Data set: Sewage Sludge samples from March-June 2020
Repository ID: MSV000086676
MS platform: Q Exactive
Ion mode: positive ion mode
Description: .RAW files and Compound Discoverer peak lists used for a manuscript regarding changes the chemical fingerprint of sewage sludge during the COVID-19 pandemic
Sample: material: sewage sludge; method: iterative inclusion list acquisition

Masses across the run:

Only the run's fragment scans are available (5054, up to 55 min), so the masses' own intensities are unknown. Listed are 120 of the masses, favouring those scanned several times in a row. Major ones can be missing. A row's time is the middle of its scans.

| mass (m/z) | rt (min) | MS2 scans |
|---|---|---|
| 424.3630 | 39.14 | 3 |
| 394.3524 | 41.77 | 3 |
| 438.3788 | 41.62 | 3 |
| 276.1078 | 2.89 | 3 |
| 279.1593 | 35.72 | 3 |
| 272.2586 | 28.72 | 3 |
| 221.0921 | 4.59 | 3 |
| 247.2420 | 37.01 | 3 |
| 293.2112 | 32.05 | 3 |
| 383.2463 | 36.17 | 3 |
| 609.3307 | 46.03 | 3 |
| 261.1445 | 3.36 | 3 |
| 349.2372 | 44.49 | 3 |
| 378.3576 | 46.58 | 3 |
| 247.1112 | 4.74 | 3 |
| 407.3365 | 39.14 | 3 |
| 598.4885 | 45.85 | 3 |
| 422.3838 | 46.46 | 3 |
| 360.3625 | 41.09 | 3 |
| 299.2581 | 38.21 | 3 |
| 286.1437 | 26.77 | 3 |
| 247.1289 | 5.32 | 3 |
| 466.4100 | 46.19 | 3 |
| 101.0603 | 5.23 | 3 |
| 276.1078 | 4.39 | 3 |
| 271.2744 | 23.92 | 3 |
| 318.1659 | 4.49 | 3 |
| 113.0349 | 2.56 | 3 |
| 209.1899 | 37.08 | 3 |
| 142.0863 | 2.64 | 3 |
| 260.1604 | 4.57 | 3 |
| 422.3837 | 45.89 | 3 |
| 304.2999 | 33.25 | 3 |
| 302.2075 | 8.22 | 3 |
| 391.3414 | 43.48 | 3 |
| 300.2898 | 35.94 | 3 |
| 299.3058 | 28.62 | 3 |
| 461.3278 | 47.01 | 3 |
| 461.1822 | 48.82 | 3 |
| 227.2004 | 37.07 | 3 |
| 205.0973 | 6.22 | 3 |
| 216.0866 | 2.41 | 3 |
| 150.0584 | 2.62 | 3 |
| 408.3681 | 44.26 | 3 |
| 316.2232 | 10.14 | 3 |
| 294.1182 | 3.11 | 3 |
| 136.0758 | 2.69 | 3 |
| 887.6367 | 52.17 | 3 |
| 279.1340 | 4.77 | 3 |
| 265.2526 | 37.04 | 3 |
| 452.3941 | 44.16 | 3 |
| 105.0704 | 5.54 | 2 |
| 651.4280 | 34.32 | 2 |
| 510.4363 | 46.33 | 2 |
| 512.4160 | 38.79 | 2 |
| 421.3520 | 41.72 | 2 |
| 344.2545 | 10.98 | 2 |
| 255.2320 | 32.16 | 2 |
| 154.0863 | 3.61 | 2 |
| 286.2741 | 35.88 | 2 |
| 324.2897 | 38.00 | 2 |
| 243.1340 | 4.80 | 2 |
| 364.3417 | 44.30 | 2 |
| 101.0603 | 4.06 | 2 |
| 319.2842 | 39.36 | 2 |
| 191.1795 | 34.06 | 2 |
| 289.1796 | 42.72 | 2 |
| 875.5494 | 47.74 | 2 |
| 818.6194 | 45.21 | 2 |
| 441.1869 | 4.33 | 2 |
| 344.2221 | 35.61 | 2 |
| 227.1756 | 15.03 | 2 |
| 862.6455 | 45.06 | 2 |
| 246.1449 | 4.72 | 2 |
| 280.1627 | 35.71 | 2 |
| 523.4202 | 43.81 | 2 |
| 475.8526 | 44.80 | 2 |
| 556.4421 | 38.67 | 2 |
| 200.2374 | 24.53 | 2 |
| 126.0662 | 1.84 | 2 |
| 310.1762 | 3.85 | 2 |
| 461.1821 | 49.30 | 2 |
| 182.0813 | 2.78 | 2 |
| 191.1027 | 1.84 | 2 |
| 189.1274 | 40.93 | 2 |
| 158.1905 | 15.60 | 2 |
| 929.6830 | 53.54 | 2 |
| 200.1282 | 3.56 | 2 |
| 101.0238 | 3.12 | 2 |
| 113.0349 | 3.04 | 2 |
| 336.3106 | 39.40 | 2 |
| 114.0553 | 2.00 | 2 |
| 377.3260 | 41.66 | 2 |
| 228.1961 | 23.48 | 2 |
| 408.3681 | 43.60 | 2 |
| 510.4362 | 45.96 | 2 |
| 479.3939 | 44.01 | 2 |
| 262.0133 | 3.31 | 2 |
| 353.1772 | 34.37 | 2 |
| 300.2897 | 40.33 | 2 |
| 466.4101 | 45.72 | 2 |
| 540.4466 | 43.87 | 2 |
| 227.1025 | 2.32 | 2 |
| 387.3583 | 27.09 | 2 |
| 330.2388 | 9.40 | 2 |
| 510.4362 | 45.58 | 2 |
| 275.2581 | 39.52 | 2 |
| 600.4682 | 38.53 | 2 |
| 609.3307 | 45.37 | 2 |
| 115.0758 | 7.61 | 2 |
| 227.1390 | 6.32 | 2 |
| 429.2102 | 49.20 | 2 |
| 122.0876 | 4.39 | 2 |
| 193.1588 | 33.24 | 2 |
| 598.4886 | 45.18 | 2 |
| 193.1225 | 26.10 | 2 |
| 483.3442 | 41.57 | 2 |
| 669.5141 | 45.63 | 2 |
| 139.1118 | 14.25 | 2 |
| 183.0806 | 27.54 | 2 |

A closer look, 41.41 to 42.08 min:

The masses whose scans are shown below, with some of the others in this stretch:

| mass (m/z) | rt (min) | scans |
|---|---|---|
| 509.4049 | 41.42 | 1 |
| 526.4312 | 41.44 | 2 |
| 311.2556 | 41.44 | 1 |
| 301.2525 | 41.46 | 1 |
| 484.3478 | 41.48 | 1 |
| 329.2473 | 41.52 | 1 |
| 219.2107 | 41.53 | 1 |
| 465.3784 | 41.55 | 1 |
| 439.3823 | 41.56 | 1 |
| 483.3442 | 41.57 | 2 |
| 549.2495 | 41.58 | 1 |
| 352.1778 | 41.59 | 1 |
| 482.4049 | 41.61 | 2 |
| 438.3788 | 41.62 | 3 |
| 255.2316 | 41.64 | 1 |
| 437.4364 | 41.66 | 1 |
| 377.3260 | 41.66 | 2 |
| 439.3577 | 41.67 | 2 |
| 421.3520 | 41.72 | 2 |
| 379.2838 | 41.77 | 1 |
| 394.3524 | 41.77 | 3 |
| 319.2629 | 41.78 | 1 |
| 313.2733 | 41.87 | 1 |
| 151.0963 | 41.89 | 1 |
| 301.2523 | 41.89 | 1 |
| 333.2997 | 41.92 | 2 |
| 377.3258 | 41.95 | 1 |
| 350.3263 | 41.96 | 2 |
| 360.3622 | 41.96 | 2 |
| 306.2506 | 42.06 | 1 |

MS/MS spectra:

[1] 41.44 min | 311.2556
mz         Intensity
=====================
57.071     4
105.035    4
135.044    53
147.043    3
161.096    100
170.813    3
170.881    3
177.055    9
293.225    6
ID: The ion is C17H36NaO3+. This ion alone may not settle the call.

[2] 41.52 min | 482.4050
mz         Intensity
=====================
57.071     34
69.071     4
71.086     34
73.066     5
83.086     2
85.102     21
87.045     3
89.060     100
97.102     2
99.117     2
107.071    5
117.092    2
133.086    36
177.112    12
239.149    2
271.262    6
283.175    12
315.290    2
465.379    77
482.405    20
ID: The ion is C25H56NO7+. This ion alone may not settle the call.
Annotated peaks:
  482.405 C25H56NO7+ precursor
  107.071 C4H11O3+
  85.102 C6H13+
  73.066 C4H9O+
  71.086 C5H11+
  57.071 C4H9+

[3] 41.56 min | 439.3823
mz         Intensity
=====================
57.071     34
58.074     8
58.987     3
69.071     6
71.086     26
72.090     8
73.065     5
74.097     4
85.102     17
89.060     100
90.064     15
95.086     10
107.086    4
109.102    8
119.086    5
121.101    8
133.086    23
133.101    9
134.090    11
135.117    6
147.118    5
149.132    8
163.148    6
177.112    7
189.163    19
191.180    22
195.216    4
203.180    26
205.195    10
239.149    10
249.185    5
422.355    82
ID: C23H52NO6+; most likely C23H48O6 as [M+NH4]+. No structure assigned. Likely class: Organooxygen compounds. What was isolated is the M+1 isotope of that ion.

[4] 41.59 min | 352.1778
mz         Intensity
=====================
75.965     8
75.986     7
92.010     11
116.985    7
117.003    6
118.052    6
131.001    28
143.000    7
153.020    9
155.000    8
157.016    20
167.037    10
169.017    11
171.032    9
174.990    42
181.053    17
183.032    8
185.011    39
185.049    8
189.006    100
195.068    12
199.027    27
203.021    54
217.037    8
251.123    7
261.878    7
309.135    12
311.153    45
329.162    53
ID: Likely metal adduct ion.

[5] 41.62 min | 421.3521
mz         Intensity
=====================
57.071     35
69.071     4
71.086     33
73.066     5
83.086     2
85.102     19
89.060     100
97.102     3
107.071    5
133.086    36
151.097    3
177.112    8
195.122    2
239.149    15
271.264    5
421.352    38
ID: C23H49O6+; most likely C23H48O6 as [M+H]+. No structure assigned. Likely class: Organooxygen compounds.
Annotated peaks:
  421.352 C23H49O6+ precursor
  271.264 C17H35O2+ (C6H14O4 lost)
  239.149 C10H23O6+ (C13H26 lost)
  107.071 C4H11O3+
  85.102 C6H13+
  73.066 C4H9O+
  71.086 C5H11+
  57.071 C4H9+
Ranked candidates for C23H48O6 [M+H]+:
  2-[2-[2-[2-(2-tridecoxyethoxy)ethoxy]ethoxy]ethoxy]ethanol, CCCCCCCCCCCCCOCCOCCOCCOCCOCCO, p=0.48
  none of these, p=0.52

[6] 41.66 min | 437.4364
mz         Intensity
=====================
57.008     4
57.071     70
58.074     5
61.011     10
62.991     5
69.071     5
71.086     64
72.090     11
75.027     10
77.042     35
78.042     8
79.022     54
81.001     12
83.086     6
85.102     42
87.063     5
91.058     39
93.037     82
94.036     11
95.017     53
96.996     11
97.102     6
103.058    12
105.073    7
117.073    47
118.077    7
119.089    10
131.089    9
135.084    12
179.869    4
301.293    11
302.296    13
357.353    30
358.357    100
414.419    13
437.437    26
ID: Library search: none. No formula scored well. Small ions: 97.102 C7H13+, 85.102 C6H13+, 83.086 C6H11+, 69.071 C5H9+.

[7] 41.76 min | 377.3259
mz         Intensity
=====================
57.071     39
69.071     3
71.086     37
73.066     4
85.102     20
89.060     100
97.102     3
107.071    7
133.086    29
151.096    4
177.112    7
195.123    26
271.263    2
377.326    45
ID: The ion is C21H45O5+. Likely class: Organooxygen compounds.
Annotated peaks:
  377.326 C21H45O5+ precursor
  195.123 C8H19O5+ (C13H26 lost)
  151.096 C6H15O4+
  107.071 C4H11O3+
  85.102 C6H13+
  73.066 C4H9O+
  71.086 C5H11+
  57.071 C4H9+

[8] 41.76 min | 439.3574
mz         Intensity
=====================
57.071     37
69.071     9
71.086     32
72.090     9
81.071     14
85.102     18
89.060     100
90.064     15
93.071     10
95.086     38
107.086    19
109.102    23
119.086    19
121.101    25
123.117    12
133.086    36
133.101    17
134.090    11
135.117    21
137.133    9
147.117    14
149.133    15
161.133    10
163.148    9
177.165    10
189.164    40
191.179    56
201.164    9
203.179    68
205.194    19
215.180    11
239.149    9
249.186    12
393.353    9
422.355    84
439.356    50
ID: The ion is C30H47O2+. Likely class: Prenol lipids.
Annotated peaks:
  439.356 C30H47O2+ precursor
  422.355 C30H46O+•
  393.353 C29H45+ (CH2O2 lost)
  249.186 C16H25O2+ (C14H22 lost)
  215.180 C16H23+
  203.179 C15H23+
  201.164 C15H21+
  189.164 C14H21+
  177.165 C13H21+
  163.148 C12H19+
  161.133 C12H17+
  149.133 C11H17+
  147.117 C11H15+
  137.133 C10H17+
  135.117 C10H15+
  133.101 C10H13+
  123.117 C9H15+
  121.101 C9H13+
  119.086 C9H11+
  109.102 C8H13+
  107.086 C8H11+
  95.086 C7H11+
  93.071 C7H9+
  85.102 C6H13+
  81.071 C6H9+
  71.086 C5H11+
  69.071 C5H9+
  57.071 C4H9+

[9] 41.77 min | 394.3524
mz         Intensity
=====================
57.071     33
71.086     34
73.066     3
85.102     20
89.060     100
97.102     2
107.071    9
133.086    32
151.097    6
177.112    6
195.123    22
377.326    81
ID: C21H48NO5+; most likely C21H44O5 as [M+NH4]+. No structure assigned. Likely class: Organooxygen compounds.
Annotated peaks:
  195.123 C8H19O5+ (C13H29N lost)
  151.097 C6H15O4+
  107.071 C4H11O3+
  85.102 C6H13+
  71.086 C5H11+
  57.071 C4H9+

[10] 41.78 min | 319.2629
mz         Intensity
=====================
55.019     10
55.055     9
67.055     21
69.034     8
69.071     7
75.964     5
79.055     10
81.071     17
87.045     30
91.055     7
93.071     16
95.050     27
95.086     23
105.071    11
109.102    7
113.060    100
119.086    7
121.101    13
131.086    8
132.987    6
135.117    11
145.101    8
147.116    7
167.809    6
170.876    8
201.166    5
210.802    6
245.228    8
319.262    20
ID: The ion is C21H35O2+.
Annotated peaks:
  319.262 C21H35O2+ precursor
  245.228 C18H29+ (C3H6O2 lost)
  145.101 C11H13+ (C10H22O2 lost)
  135.117 C10H15+ (C11H20O2 lost)
  131.086 C10H11+ (C11H24O2 lost)
  121.101 C9H13+ (C12H22O2 lost)
  119.086 C9H11+
  113.060 C6H9O2+
  109.102 C8H13+
  105.071 C8H9+
  95.086 C7H11+
  95.050 C6H7O+
  93.071 C7H9+
  91.055 C7H7+
  87.045 C4H7O2+
  81.071 C6H9+
  79.055 C6H7+
  69.071 C5H9+
  69.034 C4H5O+
  67.055 C5H7+
  55.055 C4H7+
  55.019 C3H3O+

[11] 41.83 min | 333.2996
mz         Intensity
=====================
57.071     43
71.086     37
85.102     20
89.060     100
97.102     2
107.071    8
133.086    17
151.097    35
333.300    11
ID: [M+H]+ of C19H40O4; a weak lead is 2-[2-(2-tridecoxyethoxy)ethoxy]ethanol, CCCCCCCCCCCCCOCCOCCOCCO or something close to it. Likely class: Organooxygen compounds.
Annotated peaks:
  333.300 C19H41O4+ precursor
  151.097 C6H15O4+ (C13H26 lost)
  107.071 C4H11O3+
  85.102 C6H13+
  71.086 C5H11+
  57.071 C4H9+

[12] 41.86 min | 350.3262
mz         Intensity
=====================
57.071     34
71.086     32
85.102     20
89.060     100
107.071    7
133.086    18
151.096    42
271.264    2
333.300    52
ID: Comes out with scan 11, and together they fit one molecule, C19H40O4, as [M+H]+ there and [M+NH4]+ here. [M+NH4]+ of C19H40O4; a weak lead is 2-[2-(2-tridecoxyethoxy)ethoxy]ethanol, CCCCCCCCCCCCCOCCOCCOCCO or something close to it. Likely class: Organooxygen compounds.
Annotated peaks:
  151.096 C6H15O4+ (C13H29N lost)
  107.071 C4H11O3+
  85.102 C6H13+
  71.086 C5H11+
  57.071 C4H9+

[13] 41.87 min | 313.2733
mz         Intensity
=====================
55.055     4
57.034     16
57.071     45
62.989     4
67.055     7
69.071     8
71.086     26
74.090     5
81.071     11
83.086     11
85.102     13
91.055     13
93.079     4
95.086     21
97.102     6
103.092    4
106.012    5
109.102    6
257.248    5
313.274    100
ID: Likely the lipid MG 16:0 (C19H38O4, [M+H-H2O]+).
Annotated peaks:
  313.274 C19H37O3+ precursor
  109.102 C8H13+
  97.102 C7H13+
  95.086 C7H11+
  91.055 C7H7+
  85.102 C6H13+
  83.086 C6H11+
  81.071 C6H9+
  71.086 C5H11+
  69.071 C5H9+
  67.055 C5H7+
  57.071 C4H9+
  57.034 C3H5O+

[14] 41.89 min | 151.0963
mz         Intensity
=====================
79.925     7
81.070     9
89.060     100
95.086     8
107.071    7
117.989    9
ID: The ion is C6H15O4+. Likely class: Organooxygen compounds. Possibly formed in the source.
Annotated peaks:
  107.071 C4H11O3+ (C2H4O lost)
  89.060 C4H9O2+ (C2H6O2 lost)

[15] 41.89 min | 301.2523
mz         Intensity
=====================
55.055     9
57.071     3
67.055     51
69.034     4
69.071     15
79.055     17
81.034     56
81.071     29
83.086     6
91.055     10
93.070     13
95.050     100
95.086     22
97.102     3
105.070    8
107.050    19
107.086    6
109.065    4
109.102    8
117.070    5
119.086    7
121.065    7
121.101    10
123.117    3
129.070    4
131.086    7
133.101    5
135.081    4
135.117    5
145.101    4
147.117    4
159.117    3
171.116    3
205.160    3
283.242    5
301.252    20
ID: The ion is C21H33O+.
Annotated peaks:
  301.252 C21H33O+ precursor
  145.101 C11H13+ (C10H20O lost)
  135.117 C10H15+ (C11H18O lost)
  135.081 C9H11O+ (C12H22 lost)
  133.101 C10H13+ (C11H20O lost)
  131.086 C10H11+ (C11H22O lost)
  121.101 C9H13+ (C12H20O lost)
  121.065 C8H9O+ (C13H24 lost)
  119.086 C9H11+ (C12H22O lost)
  117.070 C9H9+ (C12H24O lost)
  109.102 C8H13+ (C13H20O lost)
  109.065 C7H9O+ (C14H24 lost)
  107.086 C8H11+ (C13H22O lost)
  107.050 C7H7O+ (C14H26 lost)
  105.070 C8H9+ (C13H24O lost)
  95.086 C7H11+
  95.050 C6H7O+
  93.070 C7H9+
  91.055 C7H7+
  83.086 C6H11+
  81.071 C6H9+
  81.034 C5H5O+
  79.055 C6H7+
  69.071 C5H9+
  69.034 C4H5O+
  67.055 C5H7+
  55.055 C4H7+
Ranked candidates:
  2-[(1E,8Z,11Z)-heptadeca-1,8,11-trienyl]furan, CCCCCC=CCC=CCCCCCC=Cc1ccco1 as [M+H]+, p=0.44
  1,4-Epoxy-16-hydroxyheneicos-1,3,12,14-tetraene, CCCCCC(O)C=CC=CCCCCCCCc1ccco1 as [M+H-H2O]+, p=0.09
  none of these, p=0.47

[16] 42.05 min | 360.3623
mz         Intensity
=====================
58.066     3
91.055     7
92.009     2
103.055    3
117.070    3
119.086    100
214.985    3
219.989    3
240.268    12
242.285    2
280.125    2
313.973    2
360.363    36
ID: [M]+ of C25H46N; a weak lead is (4-ethylphenyl)methyl-dimethyl-tetradecylazanium, CCCCCCCCCCCCCC[N+](C)(C)Cc1ccc(CC)cc1 or something close to it. Likely class: Benzene and substituted derivatives.
Annotated peaks:
  360.363 C25H46N+ precursor
  119.086 C9H11+
  91.055 C7H7+

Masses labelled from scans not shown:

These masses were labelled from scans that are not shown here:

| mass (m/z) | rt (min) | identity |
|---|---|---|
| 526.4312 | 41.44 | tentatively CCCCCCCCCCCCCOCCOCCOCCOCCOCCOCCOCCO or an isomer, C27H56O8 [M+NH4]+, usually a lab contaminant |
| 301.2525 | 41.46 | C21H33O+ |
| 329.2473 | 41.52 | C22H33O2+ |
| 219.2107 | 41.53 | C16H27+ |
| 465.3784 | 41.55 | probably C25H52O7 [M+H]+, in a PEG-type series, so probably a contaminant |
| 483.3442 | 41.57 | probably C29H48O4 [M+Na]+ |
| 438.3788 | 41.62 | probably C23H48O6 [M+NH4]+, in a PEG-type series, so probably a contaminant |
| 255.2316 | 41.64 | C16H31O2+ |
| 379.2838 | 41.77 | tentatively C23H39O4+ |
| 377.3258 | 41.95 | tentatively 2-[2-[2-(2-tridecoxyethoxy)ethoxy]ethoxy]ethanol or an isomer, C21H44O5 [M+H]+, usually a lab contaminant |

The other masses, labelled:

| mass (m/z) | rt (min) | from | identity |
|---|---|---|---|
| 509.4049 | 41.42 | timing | probably [M+H]+ of the molecule that gives 526.4312 (tentatively CCCCCCCCCCCCCOCCOCCOCCOCCOCCOCCOCCO or an isomer), usually a lab contaminant |
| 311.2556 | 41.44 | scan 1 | probably C17H36NaO3+ |
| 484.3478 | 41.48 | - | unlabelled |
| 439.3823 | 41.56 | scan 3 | perhaps an isotope peak of C23H52NO6+ |
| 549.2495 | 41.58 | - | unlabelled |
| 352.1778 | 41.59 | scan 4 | probably a metal adduct ion |
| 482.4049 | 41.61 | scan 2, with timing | probably [M+NH4]+ of the molecule that gives 465.3784 (C25H52O7), in a PEG-type series, so probably a contaminant |
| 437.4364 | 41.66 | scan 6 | unlabelled |
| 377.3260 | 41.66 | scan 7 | C21H45O5+, in a PEG-type series, so probably a contaminant |
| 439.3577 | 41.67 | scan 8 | C30H47O2+ |
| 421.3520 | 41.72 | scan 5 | probably C23H48O6 [M+H]+, in a PEG-type series, so probably a contaminant |
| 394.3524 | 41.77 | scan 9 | probably C21H44O5 [M+NH4]+, in a PEG-type series, so probably a contaminant |
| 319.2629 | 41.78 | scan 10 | C21H35O2+ |
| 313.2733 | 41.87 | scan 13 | likely MG 16:0, C19H38O4 [M+H-H2O]+ |
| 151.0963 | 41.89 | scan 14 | C6H15O4+ |
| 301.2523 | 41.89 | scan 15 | C21H33O+ |
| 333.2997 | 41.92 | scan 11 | tentatively 2-[2-(2-tridecoxyethoxy)ethoxy]ethanol or an isomer, C19H40O4 [M+H]+, usually a lab contaminant |
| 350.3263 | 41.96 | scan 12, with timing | probably [M+NH4]+ of the molecule that gives 333.2997 (tentatively 2-[2-(2-tridecoxyethoxy)ethoxy]ethanol or an isomer), usually a lab contaminant |
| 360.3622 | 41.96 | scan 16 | tentatively (4-ethylphenyl)methyl-dimethyl-tetradecylazanium or an isomer, C25H46N [M]+, usually a lab contaminant |
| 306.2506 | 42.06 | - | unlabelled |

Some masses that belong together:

- At 41.44 min, 2 masses probably come from one molecule, tentatively CCCCCCCCCCCCCOCCOCCOCCOCCOCCOCCOCCO or an isomer (C27H56O8), usually a lab contaminant: 526.4312 [M+NH4]+ and 509.4049 [M+H]+.
- At 41.55 min, 2 masses probably come from one molecule, C25H52O7, in a PEG-type series, so probably a contaminant: 465.3784 [M+H]+ and 482.4049 [M+NH4]+.
- At 41.92 min, 2 masses probably come from one molecule, tentatively 2-[2-(2-tridecoxyethoxy)ethoxy]ethanol or an isomer (C19H40O4), usually a lab contaminant: 333.2997 [M+H]+ and 350.3263 [M+NH4]+.